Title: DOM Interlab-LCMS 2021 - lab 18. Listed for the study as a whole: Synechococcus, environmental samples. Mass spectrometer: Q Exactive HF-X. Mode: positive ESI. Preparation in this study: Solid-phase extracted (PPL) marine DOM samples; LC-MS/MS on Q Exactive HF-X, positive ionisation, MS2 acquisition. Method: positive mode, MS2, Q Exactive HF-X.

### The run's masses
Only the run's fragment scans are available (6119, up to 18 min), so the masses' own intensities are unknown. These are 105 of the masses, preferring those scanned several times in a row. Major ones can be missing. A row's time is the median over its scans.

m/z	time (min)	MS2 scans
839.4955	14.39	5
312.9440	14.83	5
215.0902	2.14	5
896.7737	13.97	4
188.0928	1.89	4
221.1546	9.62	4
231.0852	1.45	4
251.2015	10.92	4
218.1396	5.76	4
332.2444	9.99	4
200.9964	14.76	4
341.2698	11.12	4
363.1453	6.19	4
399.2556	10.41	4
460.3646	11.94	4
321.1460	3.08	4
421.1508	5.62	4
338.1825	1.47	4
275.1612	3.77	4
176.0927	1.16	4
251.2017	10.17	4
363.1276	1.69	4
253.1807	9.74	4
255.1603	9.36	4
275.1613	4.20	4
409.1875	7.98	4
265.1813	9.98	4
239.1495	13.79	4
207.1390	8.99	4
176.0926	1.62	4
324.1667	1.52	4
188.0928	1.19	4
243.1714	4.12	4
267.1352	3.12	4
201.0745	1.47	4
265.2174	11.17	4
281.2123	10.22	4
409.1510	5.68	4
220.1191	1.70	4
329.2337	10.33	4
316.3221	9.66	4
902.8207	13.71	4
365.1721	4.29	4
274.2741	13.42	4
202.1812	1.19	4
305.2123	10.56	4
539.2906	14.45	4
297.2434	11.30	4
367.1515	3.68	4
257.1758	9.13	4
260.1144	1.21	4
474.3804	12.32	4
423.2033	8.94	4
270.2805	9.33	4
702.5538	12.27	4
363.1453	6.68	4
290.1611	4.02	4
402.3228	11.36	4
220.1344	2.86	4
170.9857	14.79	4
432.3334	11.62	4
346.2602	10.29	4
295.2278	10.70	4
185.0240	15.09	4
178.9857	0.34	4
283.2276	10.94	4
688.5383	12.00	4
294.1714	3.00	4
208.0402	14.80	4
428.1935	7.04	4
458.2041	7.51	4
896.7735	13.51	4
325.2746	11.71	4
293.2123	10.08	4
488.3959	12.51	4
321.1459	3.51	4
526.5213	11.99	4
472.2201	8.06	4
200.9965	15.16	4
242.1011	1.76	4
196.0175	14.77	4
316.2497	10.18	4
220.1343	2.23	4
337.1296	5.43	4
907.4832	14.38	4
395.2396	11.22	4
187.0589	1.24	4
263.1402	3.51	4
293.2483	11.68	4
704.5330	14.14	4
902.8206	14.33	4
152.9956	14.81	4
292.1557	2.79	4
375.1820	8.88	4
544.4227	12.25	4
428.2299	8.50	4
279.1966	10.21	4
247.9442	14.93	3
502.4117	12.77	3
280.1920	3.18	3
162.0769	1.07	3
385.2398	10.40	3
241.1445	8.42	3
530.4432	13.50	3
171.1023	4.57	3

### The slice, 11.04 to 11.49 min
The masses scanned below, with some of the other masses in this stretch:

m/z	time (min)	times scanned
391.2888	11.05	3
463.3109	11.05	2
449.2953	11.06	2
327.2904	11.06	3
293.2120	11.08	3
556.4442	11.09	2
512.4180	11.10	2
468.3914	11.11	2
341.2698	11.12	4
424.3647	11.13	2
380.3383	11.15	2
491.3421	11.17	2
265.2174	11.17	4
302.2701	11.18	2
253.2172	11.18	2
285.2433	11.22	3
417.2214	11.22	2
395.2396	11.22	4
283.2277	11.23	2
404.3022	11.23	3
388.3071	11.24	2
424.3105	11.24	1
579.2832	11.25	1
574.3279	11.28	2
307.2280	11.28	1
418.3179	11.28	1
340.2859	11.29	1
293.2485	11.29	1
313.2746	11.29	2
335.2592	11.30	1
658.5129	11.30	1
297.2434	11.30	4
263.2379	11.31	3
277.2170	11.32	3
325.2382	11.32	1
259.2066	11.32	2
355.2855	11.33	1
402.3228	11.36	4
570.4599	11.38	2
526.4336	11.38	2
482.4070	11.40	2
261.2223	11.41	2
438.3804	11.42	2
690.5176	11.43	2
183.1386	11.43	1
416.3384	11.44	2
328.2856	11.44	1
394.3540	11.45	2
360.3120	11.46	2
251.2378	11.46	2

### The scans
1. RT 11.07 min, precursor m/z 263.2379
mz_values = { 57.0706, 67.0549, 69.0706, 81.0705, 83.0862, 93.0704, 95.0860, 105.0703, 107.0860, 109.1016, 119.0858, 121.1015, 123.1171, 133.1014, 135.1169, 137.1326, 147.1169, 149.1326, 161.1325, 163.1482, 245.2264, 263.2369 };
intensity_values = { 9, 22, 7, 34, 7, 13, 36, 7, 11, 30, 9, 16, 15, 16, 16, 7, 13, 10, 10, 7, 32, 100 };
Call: Ion formula C18H31O+; adduct and structure open. Class: Fatty Acyls.
Fragment ions:
57.0706 = C4H9+
67.0549 = C5H7+
69.0706 = C5H9+
81.0705 = C6H9+
83.0862 = C6H11+
93.0704 = C7H9+
95.0860 = C7H11+
105.0703 = C8H9+
107.0860 = C8H11+
109.1016 = C8H13+
119.0858 = C9H11+
121.1015 = C9H13+
123.1171 = C9H15+
133.1014 = C10H13+
135.1169 = C10H15+
137.1326 = C10H17+
147.1169 = C11H15+
149.1326 = C11H17+
161.1325 = C12H17+
163.1482 = C12H19+
245.2264 = C18H29+
263.2369 = C18H31O+ precursor

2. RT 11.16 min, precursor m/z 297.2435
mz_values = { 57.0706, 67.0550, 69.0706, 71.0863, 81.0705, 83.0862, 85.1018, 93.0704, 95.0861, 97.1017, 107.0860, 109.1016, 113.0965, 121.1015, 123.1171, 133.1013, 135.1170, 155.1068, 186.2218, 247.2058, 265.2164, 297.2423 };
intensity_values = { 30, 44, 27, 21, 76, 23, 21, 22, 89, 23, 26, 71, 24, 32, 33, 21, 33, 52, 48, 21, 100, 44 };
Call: Ion formula C18H33O3+; adduct and structure open.
Fragment ions:
57.0706 = C4H9+
67.0550 = C5H7+
69.0706 = C5H9+
71.0863 = C5H11+
81.0705 = C6H9+
83.0862 = C6H11+
85.1018 = C6H13+
93.0704 = C7H9+
95.0861 = C7H11+
97.1017 = C7H13+
107.0860 = C8H11+
109.1016 = C8H13+
113.0965 = C7H13O+
121.1015 = C9H13+
123.1171 = C9H15+
133.1013 = C10H13+
135.1170 = C10H15+
155.1068 = C9H15O2+
247.2058 = C17H27O+
265.2164 = C17H29O2+
297.2423 = C18H33O3+ precursor

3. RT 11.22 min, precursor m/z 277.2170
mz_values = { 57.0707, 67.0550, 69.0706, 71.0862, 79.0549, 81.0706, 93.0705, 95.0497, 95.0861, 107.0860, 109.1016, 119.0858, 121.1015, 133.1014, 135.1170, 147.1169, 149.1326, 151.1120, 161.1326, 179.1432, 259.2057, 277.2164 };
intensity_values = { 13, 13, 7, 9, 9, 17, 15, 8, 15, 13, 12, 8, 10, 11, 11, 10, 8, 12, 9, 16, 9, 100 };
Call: Ion formula C18H29O2+; adduct and structure open.
Fragment ions:
57.0707 = C4H9+
67.0550 = C5H7+
69.0706 = C5H9+
71.0862 = C5H11+
79.0549 = C6H7+
81.0706 = C6H9+
93.0705 = C7H9+
95.0497 = C6H7O+
95.0861 = C7H11+
107.0860 = C8H11+
109.1016 = C8H13+
119.0858 = C9H11+
121.1015 = C9H13+
133.1014 = C10H13+
135.1170 = C10H15+
147.1169 = C11H15+
149.1326 = C11H17+
151.1120 = C10H15O+
161.1326 = C12H17+
179.1432 = C12H19O+
259.2057 = C18H27O+
277.2164 = C18H29O2+ precursor

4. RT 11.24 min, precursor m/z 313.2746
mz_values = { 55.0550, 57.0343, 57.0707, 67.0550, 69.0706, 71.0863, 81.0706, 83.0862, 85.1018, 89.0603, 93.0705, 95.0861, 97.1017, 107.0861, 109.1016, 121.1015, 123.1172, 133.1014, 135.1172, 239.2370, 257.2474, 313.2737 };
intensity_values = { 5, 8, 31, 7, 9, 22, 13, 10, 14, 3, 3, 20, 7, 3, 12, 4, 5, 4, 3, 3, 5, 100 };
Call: Ion formula C19H37O3+; adduct and structure open. Class: Glycerolipids.
Fragment ions:
55.0550 = C4H7+
57.0343 = C3H5O+
57.0707 = C4H9+
67.0550 = C5H7+
69.0706 = C5H9+
71.0863 = C5H11+
81.0706 = C6H9+
83.0862 = C6H11+
85.1018 = C6H13+
93.0705 = C7H9+
95.0861 = C7H11+
97.1017 = C7H13+
107.0861 = C8H11+
109.1016 = C8H13+
121.1015 = C9H13+
123.1172 = C9H15+
133.1014 = C10H13+
135.1172 = C10H15+
239.2370 = C16H31O+
257.2474 = C16H33O2+
313.2737 = C19H37O3+ precursor

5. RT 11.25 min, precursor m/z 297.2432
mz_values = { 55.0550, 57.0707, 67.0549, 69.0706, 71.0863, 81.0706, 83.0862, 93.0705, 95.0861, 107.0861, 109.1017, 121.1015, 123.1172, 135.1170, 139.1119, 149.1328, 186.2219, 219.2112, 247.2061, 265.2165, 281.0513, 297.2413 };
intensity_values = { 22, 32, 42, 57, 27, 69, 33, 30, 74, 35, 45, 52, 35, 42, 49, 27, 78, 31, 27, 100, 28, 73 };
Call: Ion formula C18H33O3+; adduct and structure open.
Fragment ions:
55.0550 = C4H7+
57.0707 = C4H9+
67.0549 = C5H7+
69.0706 = C5H9+
71.0863 = C5H11+
81.0706 = C6H9+
83.0862 = C6H11+
93.0705 = C7H9+
95.0861 = C7H11+
107.0861 = C8H11+
109.1017 = C8H13+
121.1015 = C9H13+
123.1172 = C9H15+
135.1170 = C10H15+
139.1119 = C9H15O+
149.1328 = C11H17+
219.2112 = C16H27+
247.2061 = C17H27O+
265.2165 = C17H29O2+
297.2413 = C18H33O3+ precursor

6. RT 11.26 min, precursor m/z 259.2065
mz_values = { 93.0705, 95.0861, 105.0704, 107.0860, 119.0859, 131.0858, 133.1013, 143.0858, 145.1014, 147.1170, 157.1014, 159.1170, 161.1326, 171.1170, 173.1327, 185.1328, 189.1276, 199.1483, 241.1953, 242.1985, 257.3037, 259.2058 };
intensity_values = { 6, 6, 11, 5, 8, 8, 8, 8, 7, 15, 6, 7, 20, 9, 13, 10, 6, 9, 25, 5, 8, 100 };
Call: Ion formula C18H27O+; adduct and structure open. Class: Fatty Acyls.
Fragment ions:
93.0705 = C7H9+
95.0861 = C7H11+
105.0704 = C8H9+
107.0860 = C8H11+
119.0859 = C9H11+
131.0858 = C10H11+
133.1013 = C10H13+
143.0858 = C11H11+
145.1014 = C11H13+
147.1170 = C11H15+
157.1014 = C12H13+
159.1170 = C12H15+
161.1326 = C12H17+
171.1170 = C13H15+
173.1327 = C13H17+
185.1328 = C14H17+
189.1276 = C13H17O+
199.1483 = C15H19+
241.1953 = C18H25+
259.2058 = C18H27O+ precursor

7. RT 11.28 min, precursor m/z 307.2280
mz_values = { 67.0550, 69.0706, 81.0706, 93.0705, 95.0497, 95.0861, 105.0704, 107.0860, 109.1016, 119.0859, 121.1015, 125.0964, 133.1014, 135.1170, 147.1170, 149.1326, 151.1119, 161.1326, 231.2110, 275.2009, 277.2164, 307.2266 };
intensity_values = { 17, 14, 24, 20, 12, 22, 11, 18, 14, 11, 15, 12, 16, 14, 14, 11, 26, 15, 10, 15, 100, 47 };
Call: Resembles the [M+H]+ spectrum of FA 18:3;O (m/z 295.2268); the precursor differs by +C. Formula C19H30O3, [M+H]+. Treat the relationship as a lead only.
Fragment ions:
67.0550 = C5H7+
69.0706 = C5H9+
81.0706 = C6H9+
93.0705 = C7H9+
95.0497 = C6H7O+
95.0861 = C7H11+
105.0704 = C8H9+
107.0860 = C8H11+
109.1016 = C8H13+
119.0859 = C9H11+
121.1015 = C9H13+
125.0964 = C8H13O+
133.1014 = C10H13+
135.1170 = C10H15+
147.1170 = C11H15+
149.1326 = C11H17+
151.1119 = C10H15O+
161.1326 = C12H17+
277.2164 = C18H29O2+
307.2266 = C19H31O3+ precursor

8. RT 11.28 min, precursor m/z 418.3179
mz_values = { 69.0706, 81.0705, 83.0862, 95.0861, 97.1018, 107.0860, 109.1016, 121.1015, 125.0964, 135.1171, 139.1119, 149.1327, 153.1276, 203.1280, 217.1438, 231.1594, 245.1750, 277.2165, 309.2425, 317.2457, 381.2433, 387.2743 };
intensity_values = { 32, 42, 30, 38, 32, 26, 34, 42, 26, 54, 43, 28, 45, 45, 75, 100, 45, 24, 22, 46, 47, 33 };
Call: Likely formula C22H40O6 ([M+NH4]+, ion C22H44NO6+).
Fragment ions:
69.0706 = C5H9+
81.0705 = C6H9+
83.0862 = C6H11+
95.0861 = C7H11+
97.1018 = C7H13+
107.0860 = C8H11+
109.1016 = C8H13+
121.1015 = C9H13+
125.0964 = C8H13O+
135.1171 = C10H15+
139.1119 = C9H15O+
149.1327 = C11H17+
153.1276 = C10H17O+
203.1280 = C10H19O4+
217.1438 = C11H21O4+
231.1594 = C12H23O4+
245.1750 = C13H25O4+
309.2425 = C19H33O3+
387.2743 = C21H39O6+

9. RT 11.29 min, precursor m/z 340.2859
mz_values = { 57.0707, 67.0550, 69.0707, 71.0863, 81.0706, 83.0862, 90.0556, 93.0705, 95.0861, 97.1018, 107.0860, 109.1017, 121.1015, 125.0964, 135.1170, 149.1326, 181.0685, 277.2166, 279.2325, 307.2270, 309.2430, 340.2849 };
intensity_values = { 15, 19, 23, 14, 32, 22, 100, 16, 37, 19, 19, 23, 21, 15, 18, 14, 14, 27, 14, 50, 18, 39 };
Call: Likely formula C20H37NO3 ([M+H]+, ion C20H38NO3+).
Fragment ions:
57.0707 = C4H9+
67.0550 = C5H7+
69.0707 = C5H9+
71.0863 = C5H11+
81.0706 = C6H9+
83.0862 = C6H11+
90.0556 = C3H8NO2+
93.0705 = C7H9+
95.0861 = C7H11+
97.1018 = C7H13+
107.0860 = C8H11+
109.1017 = C8H13+
121.1015 = C9H13+
125.0964 = C8H13O+
135.1170 = C10H15+
149.1326 = C11H17+
277.2166 = C18H29O2+
279.2325 = C18H31O2+
309.2430 = C19H33O3+
340.2849 = C20H38NO3+ precursor

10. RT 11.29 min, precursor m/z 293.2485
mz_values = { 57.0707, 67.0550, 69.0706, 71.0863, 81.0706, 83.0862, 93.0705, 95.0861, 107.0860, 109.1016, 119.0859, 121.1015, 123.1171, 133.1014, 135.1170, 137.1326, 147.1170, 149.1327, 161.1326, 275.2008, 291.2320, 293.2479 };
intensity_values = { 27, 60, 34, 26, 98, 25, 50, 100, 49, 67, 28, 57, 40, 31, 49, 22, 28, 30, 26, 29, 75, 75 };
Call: Ion formula C19H33O2+; adduct and structure open. Class: Fatty Acyls.
Fragment ions:
57.0707 = C4H9+
67.0550 = C5H7+
69.0706 = C5H9+
71.0863 = C5H11+
81.0706 = C6H9+
83.0862 = C6H11+
93.0705 = C7H9+
95.0861 = C7H11+
107.0860 = C8H11+
109.1016 = C8H13+
119.0859 = C9H11+
121.1015 = C9H13+
123.1171 = C9H15+
133.1014 = C10H13+
135.1170 = C10H15+
137.1326 = C10H17+
147.1170 = C11H15+
149.1327 = C11H17+
161.1326 = C12H17+
293.2479 = C19H33O2+ precursor

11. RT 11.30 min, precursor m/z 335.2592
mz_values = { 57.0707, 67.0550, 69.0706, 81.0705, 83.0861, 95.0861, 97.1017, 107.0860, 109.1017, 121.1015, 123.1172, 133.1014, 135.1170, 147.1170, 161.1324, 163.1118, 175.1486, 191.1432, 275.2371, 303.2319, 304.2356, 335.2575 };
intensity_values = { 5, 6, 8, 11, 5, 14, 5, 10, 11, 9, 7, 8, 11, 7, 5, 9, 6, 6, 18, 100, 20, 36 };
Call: Likely formula C21H34O3 ([M+H]+, ion C21H35O3+).
Fragment ions:
57.0707 = C4H9+
67.0550 = C5H7+
69.0706 = C5H9+
81.0705 = C6H9+
83.0861 = C6H11+
95.0861 = C7H11+
97.1017 = C7H13+
107.0860 = C8H11+
109.1017 = C8H13+
121.1015 = C9H13+
123.1172 = C9H15+
133.1014 = C10H13+
135.1170 = C10H15+
147.1170 = C11H15+
161.1324 = C12H17+
163.1118 = C11H15O+
175.1486 = C13H19+
191.1432 = C13H19O+
275.2371 = C19H31O+
303.2319 = C20H31O2+
335.2575 = C21H35O3+ precursor

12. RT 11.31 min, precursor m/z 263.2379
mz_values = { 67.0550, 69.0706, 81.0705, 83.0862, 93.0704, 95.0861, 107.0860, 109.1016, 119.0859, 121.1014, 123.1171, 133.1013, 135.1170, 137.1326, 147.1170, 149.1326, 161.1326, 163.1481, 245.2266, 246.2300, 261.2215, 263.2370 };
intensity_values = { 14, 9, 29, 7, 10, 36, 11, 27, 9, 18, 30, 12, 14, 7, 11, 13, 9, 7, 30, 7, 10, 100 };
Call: Ion formula C18H31O+; adduct and structure open. Class: Fatty Acyls.
Fragment ions:
67.0550 = C5H7+
69.0706 = C5H9+
81.0705 = C6H9+
83.0862 = C6H11+
93.0704 = C7H9+
95.0861 = C7H11+
107.0860 = C8H11+
109.1016 = C8H13+
119.0859 = C9H11+
121.1014 = C9H13+
123.1171 = C9H15+
133.1013 = C10H13+
135.1170 = C10H15+
137.1326 = C10H17+
147.1170 = C11H15+
149.1326 = C11H17+
161.1326 = C12H17+
163.1481 = C12H19+
245.2266 = C18H29+
263.2370 = C18H31O+ precursor

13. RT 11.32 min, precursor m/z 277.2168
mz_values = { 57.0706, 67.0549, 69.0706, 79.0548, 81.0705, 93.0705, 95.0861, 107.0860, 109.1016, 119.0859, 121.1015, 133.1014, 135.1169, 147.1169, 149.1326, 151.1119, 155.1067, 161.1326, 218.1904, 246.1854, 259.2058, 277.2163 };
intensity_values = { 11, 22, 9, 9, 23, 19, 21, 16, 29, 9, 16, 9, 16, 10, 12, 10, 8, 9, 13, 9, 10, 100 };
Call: Ion formula C18H29O2+; adduct and structure open. May be an in-source fragment.
Fragment ions:
57.0706 = C4H9+
67.0549 = C5H7+
69.0706 = C5H9+
79.0548 = C6H7+
81.0705 = C6H9+
93.0705 = C7H9+
95.0861 = C7H11+
107.0860 = C8H11+
109.1016 = C8H13+
119.0859 = C9H11+
121.1015 = C9H13+
133.1014 = C10H13+
135.1169 = C10H15+
147.1169 = C11H15+
149.1326 = C11H17+
151.1119 = C10H15O+
155.1067 = C9H15O2+
161.1326 = C12H17+
259.2058 = C18H27O+
277.2163 = C18H29O2+ precursor

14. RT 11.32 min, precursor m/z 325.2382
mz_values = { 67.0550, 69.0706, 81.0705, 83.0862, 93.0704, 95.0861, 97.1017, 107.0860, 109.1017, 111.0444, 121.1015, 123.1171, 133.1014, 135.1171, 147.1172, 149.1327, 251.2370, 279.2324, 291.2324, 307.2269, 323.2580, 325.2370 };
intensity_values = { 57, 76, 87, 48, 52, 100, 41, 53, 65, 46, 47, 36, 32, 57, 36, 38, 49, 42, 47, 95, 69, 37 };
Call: Ion formula C19H33O4+; adduct and structure open.
Fragment ions:
67.0550 = C5H7+
69.0706 = C5H9+
81.0705 = C6H9+
83.0862 = C6H11+
93.0704 = C7H9+
95.0861 = C7H11+
97.1017 = C7H13+
107.0860 = C8H11+
109.1017 = C8H13+
111.0444 = C6H7O2+
121.1015 = C9H13+
123.1171 = C9H15+
133.1014 = C10H13+
135.1171 = C10H15+
147.1172 = C11H15+
149.1327 = C11H17+
251.2370 = C17H31O+
279.2324 = C18H31O2+
307.2269 = C19H31O3+
325.2370 = C19H33O4+ precursor

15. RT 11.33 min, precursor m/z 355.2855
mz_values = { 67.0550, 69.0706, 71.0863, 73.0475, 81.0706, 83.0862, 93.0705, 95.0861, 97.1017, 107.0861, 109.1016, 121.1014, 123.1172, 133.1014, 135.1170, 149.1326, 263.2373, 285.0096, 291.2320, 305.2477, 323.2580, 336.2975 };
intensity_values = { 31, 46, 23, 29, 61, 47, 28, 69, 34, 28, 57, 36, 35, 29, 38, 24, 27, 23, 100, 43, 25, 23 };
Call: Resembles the [M+H]+ spectrum of Nephromopsic acid (CCCCCCCCCCCCCC1OC(=O)C(C)C1C(=O)O, m/z 327.2530); the precursor differs by +C2H4. That gives C21H38O4 ([M+H]+). Treat the relationship as a lead only.
Fragment ions:
67.0550 = C5H7+
69.0706 = C5H9+
71.0863 = C5H11+
81.0706 = C6H9+
83.0862 = C6H11+
93.0705 = C7H9+
95.0861 = C7H11+
97.1017 = C7H13+
107.0861 = C8H11+
109.1016 = C8H13+
121.1014 = C9H13+
123.1172 = C9H15+
133.1014 = C10H13+
135.1170 = C10H15+
149.1326 = C11H17+
263.2373 = C18H31O+
291.2320 = C19H31O2+

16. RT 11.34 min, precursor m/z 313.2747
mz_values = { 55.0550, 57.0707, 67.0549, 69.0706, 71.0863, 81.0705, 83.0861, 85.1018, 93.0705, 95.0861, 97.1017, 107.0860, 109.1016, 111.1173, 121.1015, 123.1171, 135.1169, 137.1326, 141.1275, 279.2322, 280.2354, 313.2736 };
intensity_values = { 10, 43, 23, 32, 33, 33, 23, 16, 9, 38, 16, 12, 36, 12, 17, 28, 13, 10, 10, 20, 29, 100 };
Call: Ion formula C19H37O3+; adduct and structure open.
Fragment ions:
55.0550 = C4H7+
57.0707 = C4H9+
67.0549 = C5H7+
69.0706 = C5H9+
71.0863 = C5H11+
81.0705 = C6H9+
83.0861 = C6H11+
85.1018 = C6H13+
93.0705 = C7H9+
95.0861 = C7H11+
97.1017 = C7H13+
107.0860 = C8H11+
109.1016 = C8H13+
111.1173 = C8H15+
121.1015 = C9H13+
123.1171 = C9H15+
135.1169 = C10H15+
137.1326 = C10H17+
141.1275 = C9H17O+
279.2322 = C18H31O2+
313.2736 = C19H37O3+ precursor

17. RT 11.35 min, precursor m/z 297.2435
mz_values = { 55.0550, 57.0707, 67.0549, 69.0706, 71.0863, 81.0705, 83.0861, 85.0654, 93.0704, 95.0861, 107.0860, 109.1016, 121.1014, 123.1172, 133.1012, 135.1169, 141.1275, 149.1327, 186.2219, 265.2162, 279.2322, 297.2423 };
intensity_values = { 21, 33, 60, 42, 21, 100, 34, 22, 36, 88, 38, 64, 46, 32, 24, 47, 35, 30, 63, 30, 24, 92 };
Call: Tentatively the lipid FA 18:1;O2 (C18H34O4, [M+H-H2O]+).
Fragment ions:
55.0550 = C4H7+
57.0707 = C4H9+
67.0549 = C5H7+
69.0706 = C5H9+
71.0863 = C5H11+
81.0705 = C6H9+
83.0861 = C6H11+
85.0654 = C5H9O+
93.0704 = C7H9+
95.0861 = C7H11+
107.0860 = C8H11+
109.1016 = C8H13+
121.1014 = C9H13+
123.1172 = C9H15+
133.1012 = C10H13+
135.1169 = C10H15+
141.1275 = C9H17O+
149.1327 = C11H17+
265.2162 = C17H29O2+
279.2322 = C18H31O2+
297.2423 = C18H33O3+ precursor

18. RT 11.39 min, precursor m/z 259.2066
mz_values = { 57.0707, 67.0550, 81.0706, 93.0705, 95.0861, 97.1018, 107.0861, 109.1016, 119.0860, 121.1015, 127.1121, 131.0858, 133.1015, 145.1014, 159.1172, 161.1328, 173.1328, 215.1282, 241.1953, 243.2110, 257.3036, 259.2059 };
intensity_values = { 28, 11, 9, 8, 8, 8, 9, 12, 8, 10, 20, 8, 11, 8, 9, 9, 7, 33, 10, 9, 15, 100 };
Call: Ion formula C18H27O+; adduct and structure open.
Fragment ions:
57.0707 = C4H9+
67.0550 = C5H7+
81.0706 = C6H9+
93.0705 = C7H9+
95.0861 = C7H11+
97.1018 = C7H13+
107.0861 = C8H11+
109.1016 = C8H13+
119.0860 = C9H11+
121.1015 = C9H13+
127.1121 = C8H15O+
131.0858 = C10H11+
133.1015 = C10H13+
145.1014 = C11H13+
159.1172 = C12H15+
161.1328 = C12H17+
173.1328 = C13H17+
241.1953 = C18H25+
259.2059 = C18H27O+ precursor

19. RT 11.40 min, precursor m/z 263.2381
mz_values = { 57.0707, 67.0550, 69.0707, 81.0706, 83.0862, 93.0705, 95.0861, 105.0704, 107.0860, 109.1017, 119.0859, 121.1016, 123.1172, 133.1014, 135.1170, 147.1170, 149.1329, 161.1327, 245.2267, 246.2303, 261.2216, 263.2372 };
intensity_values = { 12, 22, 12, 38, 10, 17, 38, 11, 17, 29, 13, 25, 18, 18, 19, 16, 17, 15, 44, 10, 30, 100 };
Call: Ion formula C18H31O+; adduct and structure open.
Fragment ions:
57.0707 = C4H9+
67.0550 = C5H7+
69.0707 = C5H9+
81.0706 = C6H9+
83.0862 = C6H11+
93.0705 = C7H9+
95.0861 = C7H11+
105.0704 = C8H9+
107.0860 = C8H11+
109.1017 = C8H13+
119.0859 = C9H11+
121.1016 = C9H13+
123.1172 = C9H15+
133.1014 = C10H13+
135.1170 = C10H15+
147.1170 = C11H15+
149.1329 = C11H17+
161.1327 = C12H17+
245.2267 = C18H29+
263.2372 = C18H31O+ precursor

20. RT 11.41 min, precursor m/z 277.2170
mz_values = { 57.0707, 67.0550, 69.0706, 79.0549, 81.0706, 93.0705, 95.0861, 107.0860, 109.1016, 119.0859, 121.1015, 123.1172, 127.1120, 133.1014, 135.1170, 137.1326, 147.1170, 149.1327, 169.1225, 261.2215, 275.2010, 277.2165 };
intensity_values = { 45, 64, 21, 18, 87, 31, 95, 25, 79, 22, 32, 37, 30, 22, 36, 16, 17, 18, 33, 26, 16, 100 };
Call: Ion formula C18H29O2+; adduct and structure open. Class: Fatty Acyls.
Fragment ions:
57.0707 = C4H9+
67.0550 = C5H7+
69.0706 = C5H9+
79.0549 = C6H7+
81.0706 = C6H9+
93.0705 = C7H9+
95.0861 = C7H11+
107.0860 = C8H11+
109.1016 = C8H13+
119.0859 = C9H11+
121.1015 = C9H13+
123.1172 = C9H15+
127.1120 = C8H15O+
133.1014 = C10H13+
135.1170 = C10H15+
137.1326 = C10H17+
147.1170 = C11H15+
149.1327 = C11H17+
169.1225 = C10H17O2+
277.2165 = C18H29O2+ precursor

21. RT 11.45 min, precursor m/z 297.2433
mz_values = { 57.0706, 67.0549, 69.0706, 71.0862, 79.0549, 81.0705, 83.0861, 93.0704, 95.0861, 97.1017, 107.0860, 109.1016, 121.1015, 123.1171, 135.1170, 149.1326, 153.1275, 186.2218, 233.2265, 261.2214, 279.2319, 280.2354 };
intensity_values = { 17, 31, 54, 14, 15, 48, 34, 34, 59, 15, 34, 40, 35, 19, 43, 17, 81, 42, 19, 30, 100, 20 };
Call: Ion formula C18H33O3+; adduct and structure open.
Fragment ions:
57.0706 = C4H9+
67.0549 = C5H7+
69.0706 = C5H9+
71.0862 = C5H11+
79.0549 = C6H7+
81.0705 = C6H9+
83.0861 = C6H11+
93.0704 = C7H9+
95.0861 = C7H11+
97.1017 = C7H13+
107.0860 = C8H11+
109.1016 = C8H13+
121.1015 = C9H13+
123.1171 = C9H15+
135.1170 = C10H15+
149.1326 = C11H17+
153.1275 = C10H17O+
233.2265 = C17H29+
261.2214 = C18H29O+
279.2319 = C18H31O2+

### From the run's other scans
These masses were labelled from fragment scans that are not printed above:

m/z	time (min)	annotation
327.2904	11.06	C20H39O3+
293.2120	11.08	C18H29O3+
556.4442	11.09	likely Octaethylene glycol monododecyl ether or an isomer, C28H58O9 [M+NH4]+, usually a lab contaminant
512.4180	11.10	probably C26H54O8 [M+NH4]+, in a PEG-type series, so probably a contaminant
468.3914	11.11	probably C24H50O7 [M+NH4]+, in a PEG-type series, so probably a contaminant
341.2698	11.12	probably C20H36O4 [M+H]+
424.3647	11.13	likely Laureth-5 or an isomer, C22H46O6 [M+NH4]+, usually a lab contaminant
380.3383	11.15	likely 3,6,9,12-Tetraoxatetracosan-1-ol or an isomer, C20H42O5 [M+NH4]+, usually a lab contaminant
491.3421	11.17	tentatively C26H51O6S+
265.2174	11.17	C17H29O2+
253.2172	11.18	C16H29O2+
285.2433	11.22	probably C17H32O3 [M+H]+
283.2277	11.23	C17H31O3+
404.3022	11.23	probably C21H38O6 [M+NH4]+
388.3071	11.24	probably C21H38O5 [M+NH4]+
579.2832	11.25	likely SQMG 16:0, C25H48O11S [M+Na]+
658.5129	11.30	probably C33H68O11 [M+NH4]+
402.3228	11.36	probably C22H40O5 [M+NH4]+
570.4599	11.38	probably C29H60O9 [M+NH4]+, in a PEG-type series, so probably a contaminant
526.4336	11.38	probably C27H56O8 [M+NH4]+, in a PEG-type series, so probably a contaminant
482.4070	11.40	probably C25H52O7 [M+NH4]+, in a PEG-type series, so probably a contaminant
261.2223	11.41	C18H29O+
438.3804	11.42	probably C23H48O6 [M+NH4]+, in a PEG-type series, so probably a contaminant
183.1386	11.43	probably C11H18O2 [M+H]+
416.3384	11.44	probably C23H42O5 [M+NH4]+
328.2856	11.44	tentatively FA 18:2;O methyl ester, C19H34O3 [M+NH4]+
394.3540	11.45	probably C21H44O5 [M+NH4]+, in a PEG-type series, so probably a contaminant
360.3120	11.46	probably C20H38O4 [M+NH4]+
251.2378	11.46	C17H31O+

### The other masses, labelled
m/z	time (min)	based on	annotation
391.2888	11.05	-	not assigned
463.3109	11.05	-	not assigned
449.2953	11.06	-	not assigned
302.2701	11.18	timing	probably [M+NH4]+ of the molecule that gives 285.2433 (C17H32O3)
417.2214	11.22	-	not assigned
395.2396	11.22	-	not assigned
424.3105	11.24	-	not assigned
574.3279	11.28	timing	probably [M+NH4]+ of the molecule that gives 579.2832 (likely SQMG 16:0)
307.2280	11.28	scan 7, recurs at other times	probably C19H30O3 [M+H]+ (perhaps background, or a peak's tail)
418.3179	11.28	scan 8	probably C22H40O6 [M+NH4]+
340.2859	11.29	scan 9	probably C20H37NO3 [M+H]+
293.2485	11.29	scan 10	C19H33O2+
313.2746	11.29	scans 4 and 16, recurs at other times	C19H37O3+ (perhaps background, or a peak's tail)
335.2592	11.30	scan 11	probably C21H34O3 [M+H]+
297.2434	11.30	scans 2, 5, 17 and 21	tentatively FA 18:1;O2, C18H34O4 [M+H-H2O]+
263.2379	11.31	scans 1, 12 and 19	C18H31O+
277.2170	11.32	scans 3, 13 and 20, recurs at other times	C18H29O2+ (perhaps background, or a peak's tail)
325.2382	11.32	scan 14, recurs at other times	C19H33O4+ (perhaps background, or a peak's tail)
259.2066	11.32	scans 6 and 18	C18H27O+
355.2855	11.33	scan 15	probably C21H38O4 [M+H]+
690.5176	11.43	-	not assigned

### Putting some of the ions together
- At 11.22 min, 2 masses probably come from one molecule, C17H32O3: 285.2433 [M+H]+ and 302.2701 [M+NH4]+.
- At 11.25 min, 2 masses probably come from one molecule, likely SQMG 16:0 (C25H48O11S): 579.2832 [M+Na]+ and 574.3279 [M+NH4]+.